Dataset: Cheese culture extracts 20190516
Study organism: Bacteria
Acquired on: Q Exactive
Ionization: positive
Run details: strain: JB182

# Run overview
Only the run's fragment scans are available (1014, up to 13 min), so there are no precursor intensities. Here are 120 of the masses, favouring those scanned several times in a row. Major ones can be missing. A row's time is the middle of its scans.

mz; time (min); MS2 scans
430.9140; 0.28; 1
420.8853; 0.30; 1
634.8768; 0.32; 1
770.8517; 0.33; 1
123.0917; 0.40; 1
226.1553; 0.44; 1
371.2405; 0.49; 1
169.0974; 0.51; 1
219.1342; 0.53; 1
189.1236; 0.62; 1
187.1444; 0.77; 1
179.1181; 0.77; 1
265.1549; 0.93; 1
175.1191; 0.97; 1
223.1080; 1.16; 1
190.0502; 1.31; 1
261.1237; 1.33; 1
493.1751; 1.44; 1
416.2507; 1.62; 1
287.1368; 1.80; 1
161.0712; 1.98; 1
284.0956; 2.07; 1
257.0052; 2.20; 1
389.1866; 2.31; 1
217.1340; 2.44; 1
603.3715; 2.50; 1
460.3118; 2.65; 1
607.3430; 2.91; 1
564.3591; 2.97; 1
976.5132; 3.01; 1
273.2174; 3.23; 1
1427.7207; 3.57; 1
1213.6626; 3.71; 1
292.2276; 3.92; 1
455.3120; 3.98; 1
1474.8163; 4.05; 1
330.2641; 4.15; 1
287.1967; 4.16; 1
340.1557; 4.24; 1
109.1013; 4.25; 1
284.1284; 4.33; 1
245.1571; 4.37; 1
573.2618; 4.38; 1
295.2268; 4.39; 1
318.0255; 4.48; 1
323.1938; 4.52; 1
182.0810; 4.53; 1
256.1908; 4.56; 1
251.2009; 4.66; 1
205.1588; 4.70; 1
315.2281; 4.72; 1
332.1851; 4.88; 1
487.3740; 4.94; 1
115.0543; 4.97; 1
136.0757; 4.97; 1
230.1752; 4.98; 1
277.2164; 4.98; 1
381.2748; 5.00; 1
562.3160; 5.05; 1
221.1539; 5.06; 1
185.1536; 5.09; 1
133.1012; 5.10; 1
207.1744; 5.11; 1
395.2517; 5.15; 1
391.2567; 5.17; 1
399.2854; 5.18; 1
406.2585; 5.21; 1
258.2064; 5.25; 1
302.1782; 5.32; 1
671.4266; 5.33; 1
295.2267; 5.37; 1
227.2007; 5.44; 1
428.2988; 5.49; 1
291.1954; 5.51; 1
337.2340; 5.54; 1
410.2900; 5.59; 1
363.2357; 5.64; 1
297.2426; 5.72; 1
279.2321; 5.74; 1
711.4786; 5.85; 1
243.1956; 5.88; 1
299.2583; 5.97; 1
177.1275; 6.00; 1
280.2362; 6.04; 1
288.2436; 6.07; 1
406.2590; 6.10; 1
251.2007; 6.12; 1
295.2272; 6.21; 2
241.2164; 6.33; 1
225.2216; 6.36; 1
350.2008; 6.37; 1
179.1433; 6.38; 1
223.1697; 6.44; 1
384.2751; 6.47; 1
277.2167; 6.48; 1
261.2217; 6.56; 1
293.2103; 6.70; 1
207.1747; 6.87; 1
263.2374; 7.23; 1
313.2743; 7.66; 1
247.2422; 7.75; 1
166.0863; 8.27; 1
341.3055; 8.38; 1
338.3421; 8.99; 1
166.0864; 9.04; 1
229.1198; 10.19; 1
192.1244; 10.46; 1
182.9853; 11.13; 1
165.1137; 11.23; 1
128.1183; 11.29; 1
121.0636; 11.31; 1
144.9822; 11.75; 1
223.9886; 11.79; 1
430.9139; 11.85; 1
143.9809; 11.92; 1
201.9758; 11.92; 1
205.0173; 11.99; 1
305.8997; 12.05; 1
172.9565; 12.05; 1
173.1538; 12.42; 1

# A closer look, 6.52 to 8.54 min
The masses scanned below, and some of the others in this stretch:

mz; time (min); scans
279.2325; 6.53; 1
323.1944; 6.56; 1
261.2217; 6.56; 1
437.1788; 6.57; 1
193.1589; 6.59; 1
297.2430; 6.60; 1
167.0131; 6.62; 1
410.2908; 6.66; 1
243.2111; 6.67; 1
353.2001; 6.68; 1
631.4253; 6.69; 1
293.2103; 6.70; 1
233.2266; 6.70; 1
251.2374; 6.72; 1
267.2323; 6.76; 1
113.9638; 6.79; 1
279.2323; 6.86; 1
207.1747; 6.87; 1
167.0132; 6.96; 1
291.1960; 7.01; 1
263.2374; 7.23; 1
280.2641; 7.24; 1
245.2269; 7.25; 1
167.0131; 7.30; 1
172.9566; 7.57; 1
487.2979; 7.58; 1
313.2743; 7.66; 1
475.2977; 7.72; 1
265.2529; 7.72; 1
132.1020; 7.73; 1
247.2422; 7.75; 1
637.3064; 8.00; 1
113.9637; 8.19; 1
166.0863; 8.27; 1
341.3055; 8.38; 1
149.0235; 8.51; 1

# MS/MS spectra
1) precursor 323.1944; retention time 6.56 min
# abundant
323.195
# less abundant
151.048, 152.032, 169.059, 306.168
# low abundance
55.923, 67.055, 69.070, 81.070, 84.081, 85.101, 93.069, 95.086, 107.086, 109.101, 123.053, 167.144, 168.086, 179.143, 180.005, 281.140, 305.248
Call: Ion C15H28N2NaO4+, likely [M+Na]+ of C15H28N2O4; structure open. Likely class: Carboxylic acids and derivatives.
Candidates for C15H28N2O4 [M+Na]+, with the chance of each: Gln-C10:0, CCCCCCCCCC(=O)NC(CCC(N)=O)C(=O)O (26%) | none of these (74%)
Assigned peaks: m/z 67.055 C5H7+ | m/z 69.070 C5H9+ | m/z 81.070 C6H9+ | m/z 84.081 C5H10N+ | m/z 85.101 C6H13+ | m/z 93.069 C7H9+ | m/z 95.086 C7H11+ | m/z 107.086 C8H11+ | m/z 109.101 C8H13+ | m/z 123.053 C4H8N2NaO+ | m/z 151.048 C5H8N2NaO2+ | m/z 152.032 C5H7NNaO3+ | m/z 167.144 C11H19O+ | m/z 169.059 C5H10N2NaO3+ | m/z 179.143 C12H19O+ | m/z 306.168 C15H25NNaO4+ loss of NH3 | m/z 323.195 precursor

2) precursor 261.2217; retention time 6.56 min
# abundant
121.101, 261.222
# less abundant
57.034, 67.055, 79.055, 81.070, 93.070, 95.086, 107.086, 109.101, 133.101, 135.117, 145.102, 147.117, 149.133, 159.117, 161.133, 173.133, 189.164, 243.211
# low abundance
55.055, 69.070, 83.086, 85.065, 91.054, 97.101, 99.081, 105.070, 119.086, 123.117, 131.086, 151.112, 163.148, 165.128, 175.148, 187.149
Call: Ion formula C18H29O+; adduct and structure open.
Assigned peaks: m/z 55.055 C4H7+ | m/z 57.034 C3H5O+ | m/z 67.055 C5H7+ | m/z 69.070 C5H9+ | m/z 79.055 C6H7+ | m/z 81.070 C6H9+ | m/z 83.086 C6H11+ | m/z 85.065 C5H9O+ | m/z 91.054 C7H7+ | m/z 93.070 C7H9+ | m/z 95.086 C7H11+ | m/z 97.101 C7H13+ | m/z 99.081 C6H11O+ | m/z 105.070 C8H9+ | m/z 107.086 C8H11+ | m/z 109.101 C8H13+ | m/z 119.086 C9H11+ | m/z 121.101 C9H13+ | m/z 123.117 C9H15+ | m/z 131.086 C10H11+ | m/z 133.101 C10H13+ | m/z 135.117 C10H15+ | m/z 145.102 C11H13+ | m/z 147.117 C11H15+ | m/z 149.133 C11H17+ | m/z 151.112 C10H15O+ | m/z 159.117 C12H15+ | m/z 161.133 C12H17+ | m/z 163.148 C12H19+ loss of C6H10O | m/z 165.128 C11H17O+ loss of C7H12 | m/z 173.133 C13H17+ loss of C5H12O | m/z 175.148 C13H19+ loss of C5H10O | m/z 187.149 C14H19+ loss of C4H10O | m/z 189.164 C14H21+ loss of C4H8O | m/z 243.211 C18H27+ loss of H2O | m/z 261.222 precursor

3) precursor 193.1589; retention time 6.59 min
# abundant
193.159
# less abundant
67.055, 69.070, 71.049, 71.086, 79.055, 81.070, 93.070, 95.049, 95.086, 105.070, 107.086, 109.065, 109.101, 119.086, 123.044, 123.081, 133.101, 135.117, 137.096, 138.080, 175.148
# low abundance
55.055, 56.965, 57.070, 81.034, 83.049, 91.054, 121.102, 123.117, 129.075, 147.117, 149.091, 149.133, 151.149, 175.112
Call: Ion formula C13H21O+; adduct and structure open.
Assigned peaks: m/z 55.055 C4H7+ | m/z 57.070 C4H9+ | m/z 67.055 C5H7+ | m/z 69.070 C5H9+ | m/z 71.049 C4H7O+ | m/z 71.086 C5H11+ | m/z 79.055 C6H7+ | m/z 81.034 C5H5O+ | m/z 81.070 C6H9+ | m/z 83.049 C5H7O+ | m/z 91.054 C7H7+ | m/z 93.070 C7H9+ | m/z 95.049 C6H7O+ loss of C7H14 | m/z 95.086 C7H11+ loss of C6H10O | m/z 105.070 C8H9+ loss of C5H12O | m/z 107.086 C8H11+ loss of C5H10O | m/z 109.065 C7H9O+ loss of C6H12 | m/z 109.101 C8H13+ loss of C5H8O | m/z 119.086 C9H11+ loss of C4H10O | m/z 121.102 C9H13+ loss of C4H8O | m/z 123.081 C8H11O+ loss of C5H10 | m/z 123.117 C9H15+ loss of C4H6O | m/z 133.101 C10H13+ loss of C3H8O | m/z 135.117 C10H15+ loss of C3H6O | m/z 137.096 C9H13O+ loss of C4H8 | m/z 147.117 C11H15+ loss of C2H6O | m/z 149.133 C11H17+ loss of C2H4O | m/z 151.149 C11H19+ loss of C2H2O | m/z 175.148 C13H19+ loss of H2O | m/z 193.159 precursor

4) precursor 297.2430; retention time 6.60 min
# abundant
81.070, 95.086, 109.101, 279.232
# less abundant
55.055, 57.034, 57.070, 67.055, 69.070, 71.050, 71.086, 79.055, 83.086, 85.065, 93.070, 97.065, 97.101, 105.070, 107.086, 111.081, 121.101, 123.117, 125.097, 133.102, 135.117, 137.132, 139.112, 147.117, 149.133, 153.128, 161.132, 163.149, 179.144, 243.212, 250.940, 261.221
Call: Ion formula C18H33O3+; adduct and structure open.
Assigned peaks: m/z 55.055 C4H7+ | m/z 57.034 C3H5O+ | m/z 57.070 C4H9+ | m/z 67.055 C5H7+ | m/z 69.070 C5H9+ | m/z 71.050 C4H7O+ | m/z 71.086 C5H11+ | m/z 79.055 C6H7+ | m/z 81.070 C6H9+ | m/z 83.086 C6H11+ | m/z 85.065 C5H9O+ | m/z 93.070 C7H9+ | m/z 95.086 C7H11+ | m/z 97.065 C6H9O+ | m/z 97.101 C7H13+ | m/z 105.070 C8H9+ | m/z 107.086 C8H11+ | m/z 109.101 C8H13+ | m/z 111.081 C7H11O+ | m/z 121.101 C9H13+ | m/z 123.117 C9H15+ | m/z 125.097 C8H13O+ | m/z 133.102 C10H13+ | m/z 135.117 C10H15+ | m/z 137.132 C10H17+ | m/z 139.112 C9H15O+ | m/z 147.117 C11H15+ | m/z 149.133 C11H17+ | m/z 153.128 C10H17O+ | m/z 161.132 C12H17+ | m/z 163.149 C12H19+ | m/z 179.144 C12H19O+ | m/z 243.212 C18H27+ loss of 3 H2O | m/z 261.221 C18H29O+ loss of 2 H2O | m/z 279.232 C18H31O2+ loss of H2O

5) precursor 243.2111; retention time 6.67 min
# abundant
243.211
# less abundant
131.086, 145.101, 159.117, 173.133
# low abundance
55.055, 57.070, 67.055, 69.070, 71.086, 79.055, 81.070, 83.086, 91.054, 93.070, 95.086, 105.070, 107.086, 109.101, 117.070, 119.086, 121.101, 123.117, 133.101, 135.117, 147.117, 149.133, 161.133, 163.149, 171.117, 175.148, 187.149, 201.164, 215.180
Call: Ion formula C18H27+; adduct and structure open.
Candidates for C18H28O [M+H-H2O]+, with the chance of each: CCC=CCC=CCC=CC=CC(O)CC=CCC (in silico) (4%) | CCC=CCC=CC=CC(O)CC=CCC=CCC (in silico) (3%) | CCC=CCC=CCC=CCC=CC=CC(O)CC (in silico) (3%) | none of these (90%)
Assigned peaks: m/z 57.070 C4H9+ | m/z 67.055 C5H7+ | m/z 69.070 C5H9+ | m/z 71.086 C5H11+ | m/z 79.055 C6H7+ | m/z 81.070 C6H9+ | m/z 91.054 C7H7+ | m/z 93.070 C7H9+ | m/z 95.086 C7H11+ | m/z 105.070 C8H9+ | m/z 107.086 C8H11+ | m/z 109.101 C8H13+ | m/z 117.070 C9H9+ | m/z 119.086 C9H11+ | m/z 121.101 C9H13+ | m/z 123.117 C9H15+ | m/z 131.086 C10H11+ | m/z 133.101 C10H13+ | m/z 135.117 C10H15+ | m/z 145.101 C11H13+ loss of C7H14 | m/z 147.117 C11H15+ loss of C7H12 | m/z 149.133 C11H17+ loss of C7H10 | m/z 159.117 C12H15+ loss of C6H12 | m/z 161.133 C12H17+ loss of C6H10 | m/z 163.149 C12H19+ loss of C6H8 | m/z 173.133 C13H17+ loss of C5H10 | m/z 175.148 C13H19+ loss of C5H8 | m/z 187.149 C14H19+ loss of C4H8 | m/z 201.164 C15H21+ loss of C3H6 | m/z 215.180 C16H23+ loss of C2H4 | m/z 243.211 precursor

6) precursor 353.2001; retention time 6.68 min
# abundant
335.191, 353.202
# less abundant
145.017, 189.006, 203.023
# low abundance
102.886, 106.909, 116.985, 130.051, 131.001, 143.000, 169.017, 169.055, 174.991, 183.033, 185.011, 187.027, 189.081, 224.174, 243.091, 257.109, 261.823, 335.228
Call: Losses from the precursor: H2O to 335.191. By mass alone: 130.051 C5H8NO3+.

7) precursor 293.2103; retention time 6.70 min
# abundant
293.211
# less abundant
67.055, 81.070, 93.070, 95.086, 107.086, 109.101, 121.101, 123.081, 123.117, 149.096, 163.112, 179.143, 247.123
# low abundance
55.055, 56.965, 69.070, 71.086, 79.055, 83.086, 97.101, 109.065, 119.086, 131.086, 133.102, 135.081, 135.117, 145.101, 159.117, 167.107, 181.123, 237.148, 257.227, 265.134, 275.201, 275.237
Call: Ion formula C18H29O3+; adduct and structure open.
Assigned peaks: m/z 55.055 C4H7+ | m/z 67.055 C5H7+ | m/z 69.070 C5H9+ | m/z 71.086 C5H11+ | m/z 79.055 C6H7+ | m/z 81.070 C6H9+ | m/z 83.086 C6H11+ | m/z 93.070 C7H9+ | m/z 95.086 C7H11+ | m/z 97.101 C7H13+ | m/z 107.086 C8H11+ | m/z 109.065 C7H9O+ | m/z 109.101 C8H13+ | m/z 119.086 C9H11+ | m/z 121.101 C9H13+ | m/z 123.081 C8H11O+ | m/z 123.117 C9H15+ | m/z 131.086 C10H11+ | m/z 133.102 C10H13+ | m/z 135.081 C9H11O+ | m/z 135.117 C10H15+ | m/z 145.101 C11H13+ | m/z 149.096 C10H13O+ | m/z 159.117 C12H15+ | m/z 163.112 C11H15O+ | m/z 167.107 C10H15O2+ | m/z 179.143 C12H19O+ | m/z 181.123 C11H17O2+ | m/z 237.148 C14H21O3+ loss of C4H8 | m/z 275.201 C18H27O2+ loss of H2O | m/z 293.211 precursor

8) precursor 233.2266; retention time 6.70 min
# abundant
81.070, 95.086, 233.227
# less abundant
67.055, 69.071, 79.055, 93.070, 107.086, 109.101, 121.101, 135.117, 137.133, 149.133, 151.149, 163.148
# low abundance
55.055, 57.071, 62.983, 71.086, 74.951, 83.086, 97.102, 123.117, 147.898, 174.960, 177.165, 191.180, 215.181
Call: Ion formula C17H29+; adduct and structure open.
Assigned peaks: m/z 55.055 C4H7+ | m/z 57.071 C4H9+ | m/z 67.055 C5H7+ | m/z 69.071 C5H9+ | m/z 71.086 C5H11+ | m/z 79.055 C6H7+ | m/z 81.070 C6H9+ | m/z 83.086 C6H11+ | m/z 93.070 C7H9+ | m/z 95.086 C7H11+ | m/z 97.102 C7H13+ | m/z 107.086 C8H11+ | m/z 109.101 C8H13+ | m/z 121.101 C9H13+ | m/z 123.117 C9H15+ | m/z 135.117 C10H15+ loss of C7H14 | m/z 137.133 C10H17+ loss of C7H12 | m/z 149.133 C11H17+ loss of C6H12 | m/z 151.149 C11H19+ loss of C6H10 | m/z 163.148 C12H19+ loss of C5H10 | m/z 177.165 C13H21+ loss of C4H8 | m/z 191.180 C14H23+ loss of C3H6 | m/z 233.227 precursor

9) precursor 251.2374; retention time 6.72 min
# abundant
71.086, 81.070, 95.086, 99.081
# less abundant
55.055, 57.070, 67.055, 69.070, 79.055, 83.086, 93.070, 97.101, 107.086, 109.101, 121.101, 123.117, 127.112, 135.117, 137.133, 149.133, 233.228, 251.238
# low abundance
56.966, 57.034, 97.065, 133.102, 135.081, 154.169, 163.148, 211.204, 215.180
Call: Ion formula C17H31O+; adduct and structure open.
Assigned peaks: m/z 55.055 C4H7+ | m/z 57.034 C3H5O+ | m/z 57.070 C4H9+ | m/z 67.055 C5H7+ | m/z 69.070 C5H9+ | m/z 71.086 C5H11+ | m/z 79.055 C6H7+ | m/z 81.070 C6H9+ | m/z 83.086 C6H11+ | m/z 93.070 C7H9+ | m/z 95.086 C7H11+ | m/z 97.065 C6H9O+ | m/z 97.101 C7H13+ | m/z 99.081 C6H11O+ | m/z 107.086 C8H11+ | m/z 109.101 C8H13+ | m/z 121.101 C9H13+ | m/z 123.117 C9H15+ | m/z 127.112 C8H15O+ | m/z 133.102 C10H13+ | m/z 135.117 C10H15+ | m/z 137.133 C10H17+ | m/z 149.133 C11H17+ | m/z 163.148 C12H19+ loss of C5H12O | m/z 233.228 C17H29+ loss of H2O | m/z 251.238 precursor

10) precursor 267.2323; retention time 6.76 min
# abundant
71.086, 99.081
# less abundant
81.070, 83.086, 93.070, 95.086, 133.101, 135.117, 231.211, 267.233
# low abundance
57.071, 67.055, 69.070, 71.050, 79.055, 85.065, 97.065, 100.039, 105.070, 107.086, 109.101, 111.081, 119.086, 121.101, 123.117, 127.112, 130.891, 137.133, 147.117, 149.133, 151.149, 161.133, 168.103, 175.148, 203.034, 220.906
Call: Ion formula C17H31O2+; adduct and structure open.
Assigned peaks: m/z 67.055 C5H7+ | m/z 69.070 C5H9+ | m/z 71.050 C4H7O+ | m/z 71.086 C5H11+ | m/z 79.055 C6H7+ | m/z 81.070 C6H9+ | m/z 83.086 C6H11+ | m/z 93.070 C7H9+ | m/z 95.086 C7H11+ | m/z 97.065 C6H9O+ | m/z 99.081 C6H11O+ | m/z 105.070 C8H9+ | m/z 107.086 C8H11+ | m/z 109.101 C8H13+ | m/z 111.081 C7H11O+ | m/z 119.086 C9H11+ | m/z 121.101 C9H13+ | m/z 123.117 C9H15+ | m/z 127.112 C8H15O+ | m/z 133.101 C10H13+ | m/z 135.117 C10H15+ | m/z 149.133 C11H17+ | m/z 231.211 C17H27+ loss of 2 H2O | m/z 267.233 precursor

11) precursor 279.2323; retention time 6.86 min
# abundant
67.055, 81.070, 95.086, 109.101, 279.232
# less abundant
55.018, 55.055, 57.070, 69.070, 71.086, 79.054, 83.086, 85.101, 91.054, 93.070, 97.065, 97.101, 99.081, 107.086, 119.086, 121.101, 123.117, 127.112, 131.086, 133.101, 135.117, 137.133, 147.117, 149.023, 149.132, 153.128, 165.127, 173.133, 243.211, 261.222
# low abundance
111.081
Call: Ion formula C18H31O2+; adduct and structure open.
Assigned peaks: m/z 55.018 C3H3O+ | m/z 55.055 C4H7+ | m/z 57.070 C4H9+ | m/z 67.055 C5H7+ | m/z 69.070 C5H9+ | m/z 71.086 C5H11+ | m/z 79.054 C6H7+ | m/z 81.070 C6H9+ | m/z 83.086 C6H11+ | m/z 85.101 C6H13+ | m/z 91.054 C7H7+ | m/z 93.070 C7H9+ | m/z 95.086 C7H11+ | m/z 97.065 C6H9O+ | m/z 97.101 C7H13+ | m/z 99.081 C6H11O+ | m/z 107.086 C8H11+ | m/z 109.101 C8H13+ | m/z 111.081 C7H11O+ | m/z 119.086 C9H11+ | m/z 121.101 C9H13+ | m/z 123.117 C9H15+ | m/z 127.112 C8H15O+ | m/z 131.086 C10H11+ | m/z 133.101 C10H13+ | m/z 135.117 C10H15+ | m/z 137.133 C10H17+ | m/z 147.117 C11H15+ | m/z 149.132 C11H17+ | m/z 153.128 C10H17O+ | m/z 165.127 C11H17O+ | m/z 243.211 C18H27+ loss of 2 H2O | m/z 261.222 C18H29O+ loss of H2O | m/z 279.232 precursor

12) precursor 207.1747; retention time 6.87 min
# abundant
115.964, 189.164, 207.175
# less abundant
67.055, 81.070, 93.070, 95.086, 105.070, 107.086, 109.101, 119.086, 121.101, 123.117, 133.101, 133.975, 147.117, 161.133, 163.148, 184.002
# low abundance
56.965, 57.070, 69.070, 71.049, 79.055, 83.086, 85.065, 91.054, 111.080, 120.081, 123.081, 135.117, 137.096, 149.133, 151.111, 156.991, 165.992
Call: Ion C14H23O+, likely [M+H]+ of C14H22O; structure open.
Assigned peaks: m/z 57.070 C4H9+ | m/z 67.055 C5H7+ | m/z 69.070 C5H9+ | m/z 71.049 C4H7O+ | m/z 79.055 C6H7+ | m/z 81.070 C6H9+ | m/z 83.086 C6H11+ | m/z 85.065 C5H9O+ | m/z 91.054 C7H7+ | m/z 93.070 C7H9+ | m/z 95.086 C7H11+ | m/z 105.070 C8H9+ | m/z 107.086 C8H11+ | m/z 109.101 C8H13+ loss of C6H10O | m/z 111.080 C7H11O+ loss of C7H12 | m/z 119.086 C9H11+ loss of C5H12O | m/z 121.101 C9H13+ loss of C5H10O | m/z 123.081 C8H11O+ loss of C6H12 | m/z 123.117 C9H15+ loss of C5H8O | m/z 133.101 C10H13+ loss of C4H10O | m/z 135.117 C10H15+ loss of C4H8O | m/z 137.096 C9H13O+ loss of C5H10 | m/z 147.117 C11H15+ loss of C3H8O | m/z 149.133 C11H17+ loss of C3H6O | m/z 151.111 C10H15O+ loss of C4H8 | m/z 161.133 C12H17+ loss of C2H6O | m/z 163.148 C12H19+ loss of C2H4O | m/z 189.164 C14H21+ loss of H2O | m/z 207.175 precursor

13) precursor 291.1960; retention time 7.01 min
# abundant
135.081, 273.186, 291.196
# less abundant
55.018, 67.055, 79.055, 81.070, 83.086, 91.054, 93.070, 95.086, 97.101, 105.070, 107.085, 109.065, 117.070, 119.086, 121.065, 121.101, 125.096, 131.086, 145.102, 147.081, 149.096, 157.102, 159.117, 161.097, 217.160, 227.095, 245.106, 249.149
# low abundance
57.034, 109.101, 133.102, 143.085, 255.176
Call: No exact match. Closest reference: FA 18:4;O ([M+H]+ 293.2111), shifted by -2.0157 (-H2). Likely C18H26O3, observed as [M+H]+. Reads as two fewer hydrogens (one more ring or double bond). Treat the relationship as a lead only.
Assigned peaks: m/z 55.018 C3H3O+ | m/z 67.055 C5H7+ | m/z 79.055 C6H7+ | m/z 81.070 C6H9+ | m/z 83.086 C6H11+ | m/z 91.054 C7H7+ | m/z 93.070 C7H9+ | m/z 95.086 C7H11+ | m/z 97.101 C7H13+ | m/z 105.070 C8H9+ | m/z 107.085 C8H11+ | m/z 109.065 C7H9O+ | m/z 109.101 C8H13+ | m/z 117.070 C9H9+ | m/z 119.086 C9H11+ | m/z 121.065 C8H9O+ | m/z 121.101 C9H13+ | m/z 125.096 C8H13O+ | m/z 131.086 C10H11+ | m/z 133.102 C10H13+ | m/z 135.081 C9H11O+ | m/z 143.085 C11H11+ | m/z 145.102 C11H13+ | m/z 147.081 C10H11O+ | m/z 149.096 C10H13O+ | m/z 157.102 C12H13+ | m/z 159.117 C12H15+ | m/z 161.097 C11H13O+ | m/z 255.176 C18H23O+ loss of 2 H2O | m/z 273.186 C18H25O2+ loss of H2O | m/z 291.196 precursor

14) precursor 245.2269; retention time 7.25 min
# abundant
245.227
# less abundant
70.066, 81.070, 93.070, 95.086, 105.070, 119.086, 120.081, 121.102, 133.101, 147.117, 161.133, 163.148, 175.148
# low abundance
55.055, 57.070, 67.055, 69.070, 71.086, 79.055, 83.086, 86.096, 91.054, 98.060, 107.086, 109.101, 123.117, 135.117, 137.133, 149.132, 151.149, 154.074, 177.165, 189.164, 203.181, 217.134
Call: Losses from the precursor: C3H6 to 203.181, C4H8 to 189.164, C5H8 to 177.165. By mass alone: 163.148 C12H19+, 161.133 C12H17+, 151.149 C11H19+, 149.132 C11H17+, 147.117 C11H15+, 137.133 C10H17+, 135.117 C10H15+, 133.101 C10H13+, 123.117 C9H15+, 121.102 C9H13+, 119.086 C9H11+, 109.101 C8H13+, 107.086 C8H11+, 105.070 C8H9+, 95.086 C7H11+, 93.070 C7H9+, 91.054 C7H7+, 83.086 C6H11+, 81.070 C6H9+, 79.055 C6H7+, 71.086 C5H11+, 69.070 C5H9+, 67.055 C5H7+, 57.070 C4H9+, 55.055 C4H7+.

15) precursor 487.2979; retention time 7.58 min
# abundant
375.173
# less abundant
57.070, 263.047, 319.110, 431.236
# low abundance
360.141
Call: [M+H]+ of C29H43O4P; best candidate, uncertain: CC(C)(C)c1cc2c(c(C(C)(C)C)c1)OP(=O)(O)Oc1c(cc(C(C)(C)C)cc1C(C)(C)C)C2.
Candidates for C29H43O4P [M+H]+, with the chance of each: CC(C)(C)c1cc2c(c(C(C)(C)C)c1)OP(=O)(O)Oc1c(cc(C(C)(C)C)cc1C(C)(C)C)C2 (54%) | CC(C)(C)c1ccc2c(C(C)(C)C)c1Cc1c(C(C)(C)C)ccc(c1C(C)(C)C)OP(=O)(O)O2 (4%) | COP1(=O)Oc2c(cc(C(C)(C)C)cc2C(C)(C)C)-c2cc(C(C)(C)C)cc(C(C)(C)C)c2O1 (4%) | CC(C)(C)c1cc2c(c(C(C)(C)C)c1)Cc1c(cc(C(C)(C)C)cc1C(C)(C)C)OP(=O)(O)O2 (4%) | none of these (34%)
Assigned peaks: m/z 57.070 C4H9+ | m/z 263.047 C13H12O4P+ | m/z 319.110 C17H20O4P+ | m/z 375.173 C21H28O4P+ | m/z 431.236 C25H36O4P+ loss of C4H8

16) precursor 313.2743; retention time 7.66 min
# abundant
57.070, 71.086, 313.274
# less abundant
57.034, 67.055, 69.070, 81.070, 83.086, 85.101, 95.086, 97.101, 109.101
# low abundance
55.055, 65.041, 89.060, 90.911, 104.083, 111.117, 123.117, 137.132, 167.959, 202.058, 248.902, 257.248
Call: Ion formula C19H37O3+; adduct and structure open.
Assigned peaks: m/z 55.055 C4H7+ | m/z 57.034 C3H5O+ | m/z 57.070 C4H9+ | m/z 67.055 C5H7+ | m/z 69.070 C5H9+ | m/z 71.086 C5H11+ | m/z 81.070 C6H9+ | m/z 83.086 C6H11+ | m/z 85.101 C6H13+ | m/z 95.086 C7H11+ | m/z 97.101 C7H13+ | m/z 109.101 C8H13+ | m/z 123.117 C9H15+ | m/z 137.132 C10H17+ | m/z 257.248 C16H33O2+ loss of C3H4O | m/z 313.274 precursor

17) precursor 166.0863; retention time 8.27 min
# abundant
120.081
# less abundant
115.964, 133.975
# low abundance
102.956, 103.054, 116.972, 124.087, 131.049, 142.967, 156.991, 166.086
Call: Ion formula C9H12NO2+; adduct and structure open.
Candidates for C9H11NO2 [M+H]+, with the chance of each: Phenylalanine, NC(Cc1ccccc1)C(=O)O (17%) | 3-(hydroxymethyl)-6,7-dihydro-5H-indolizin-8-one, O=C1CCCn2c(CO)ccc21 (3%) | none of these (80%)
Assigned peaks: m/z 120.081 C8H10N+ loss of CH2O2 | m/z 166.086 precursor

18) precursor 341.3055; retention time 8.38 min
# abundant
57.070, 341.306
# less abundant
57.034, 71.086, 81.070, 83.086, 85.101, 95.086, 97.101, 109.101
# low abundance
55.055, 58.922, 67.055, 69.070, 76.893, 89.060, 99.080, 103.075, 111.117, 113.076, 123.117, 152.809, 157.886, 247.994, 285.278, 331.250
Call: Ion formula C21H41O3+; adduct and structure open.
Assigned peaks: m/z 55.055 C4H7+ | m/z 57.034 C3H5O+ | m/z 57.070 C4H9+ | m/z 67.055 C5H7+ | m/z 69.070 C5H9+ | m/z 71.086 C5H11+ | m/z 81.070 C6H9+ | m/z 83.086 C6H11+ | m/z 85.101 C6H13+ | m/z 95.086 C7H11+ | m/z 97.101 C7H13+ | m/z 99.080 C6H11O+ | m/z 103.075 C5H11O2+ | m/z 109.101 C8H13+ | m/z 111.117 C8H15+ | m/z 123.117 C9H15+ | m/z 341.306 precursor

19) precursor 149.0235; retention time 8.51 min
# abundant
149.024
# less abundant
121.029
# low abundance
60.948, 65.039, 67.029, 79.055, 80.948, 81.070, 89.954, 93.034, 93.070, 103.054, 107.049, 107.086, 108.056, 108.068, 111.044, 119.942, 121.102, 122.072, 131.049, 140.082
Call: Ion formula C8H5O3+; adduct and structure open.
Assigned peaks: m/z 65.039 C5H5+ loss of C3O3 | m/z 93.034 C6H5O+ loss of C2O2 | m/z 121.029 C7H5O2+ loss of CO | m/z 149.024 precursor

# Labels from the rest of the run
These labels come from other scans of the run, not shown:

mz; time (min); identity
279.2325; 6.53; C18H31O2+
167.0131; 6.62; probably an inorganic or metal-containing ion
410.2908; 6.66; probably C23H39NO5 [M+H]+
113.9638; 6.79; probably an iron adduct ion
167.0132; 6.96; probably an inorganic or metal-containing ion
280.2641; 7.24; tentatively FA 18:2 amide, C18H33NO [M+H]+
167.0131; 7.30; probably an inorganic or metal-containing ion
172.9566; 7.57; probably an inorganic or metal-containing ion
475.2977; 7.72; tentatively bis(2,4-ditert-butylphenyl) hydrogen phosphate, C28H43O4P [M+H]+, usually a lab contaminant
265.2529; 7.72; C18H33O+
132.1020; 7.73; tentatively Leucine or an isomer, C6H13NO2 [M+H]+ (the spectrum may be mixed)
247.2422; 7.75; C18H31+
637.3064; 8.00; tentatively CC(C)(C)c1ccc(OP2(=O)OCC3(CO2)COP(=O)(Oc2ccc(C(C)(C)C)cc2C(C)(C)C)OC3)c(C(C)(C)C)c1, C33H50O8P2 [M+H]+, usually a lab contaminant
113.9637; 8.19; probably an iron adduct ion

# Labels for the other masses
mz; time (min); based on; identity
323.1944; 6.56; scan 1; probably C15H28N2O4 [M+Na]+
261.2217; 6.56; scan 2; C18H29O+
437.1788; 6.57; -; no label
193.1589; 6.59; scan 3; C13H21O+
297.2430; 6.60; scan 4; C18H33O3+
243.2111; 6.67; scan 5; C18H27+
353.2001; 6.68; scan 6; no label
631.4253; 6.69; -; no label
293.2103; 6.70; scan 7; C18H29O3+
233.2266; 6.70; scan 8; C17H29+
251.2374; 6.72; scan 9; C17H31O+
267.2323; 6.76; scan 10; C17H31O2+
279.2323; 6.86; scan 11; C18H31O2+
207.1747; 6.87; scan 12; probably C14H22O [M+H]+
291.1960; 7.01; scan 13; probably C18H26O3 [M+H]+
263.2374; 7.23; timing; probably [M+H-NH3]+ of the molecule that gives 280.2641 (tentatively FA 18:2 amide)
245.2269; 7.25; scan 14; no label
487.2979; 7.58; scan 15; tentatively CC(C)(C)c1cc2c(c(C(C)(C)C)c1)OP(=O)(O)Oc1c(cc(C(C)(C)C)cc1C(C)(C)C)C2, C29H43O4P [M+H]+, usually a lab contaminant
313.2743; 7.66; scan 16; C19H37O3+
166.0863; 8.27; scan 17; C9H12NO2+
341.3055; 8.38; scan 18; C21H41O3+
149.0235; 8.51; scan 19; C8H5O3+

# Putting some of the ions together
- At 7.24 min, 2 masses probably come from one molecule, tentatively FA 18:2 amide (C18H33NO): 280.2641 [M+H]+ and 263.2374 [M+H-NH3]+.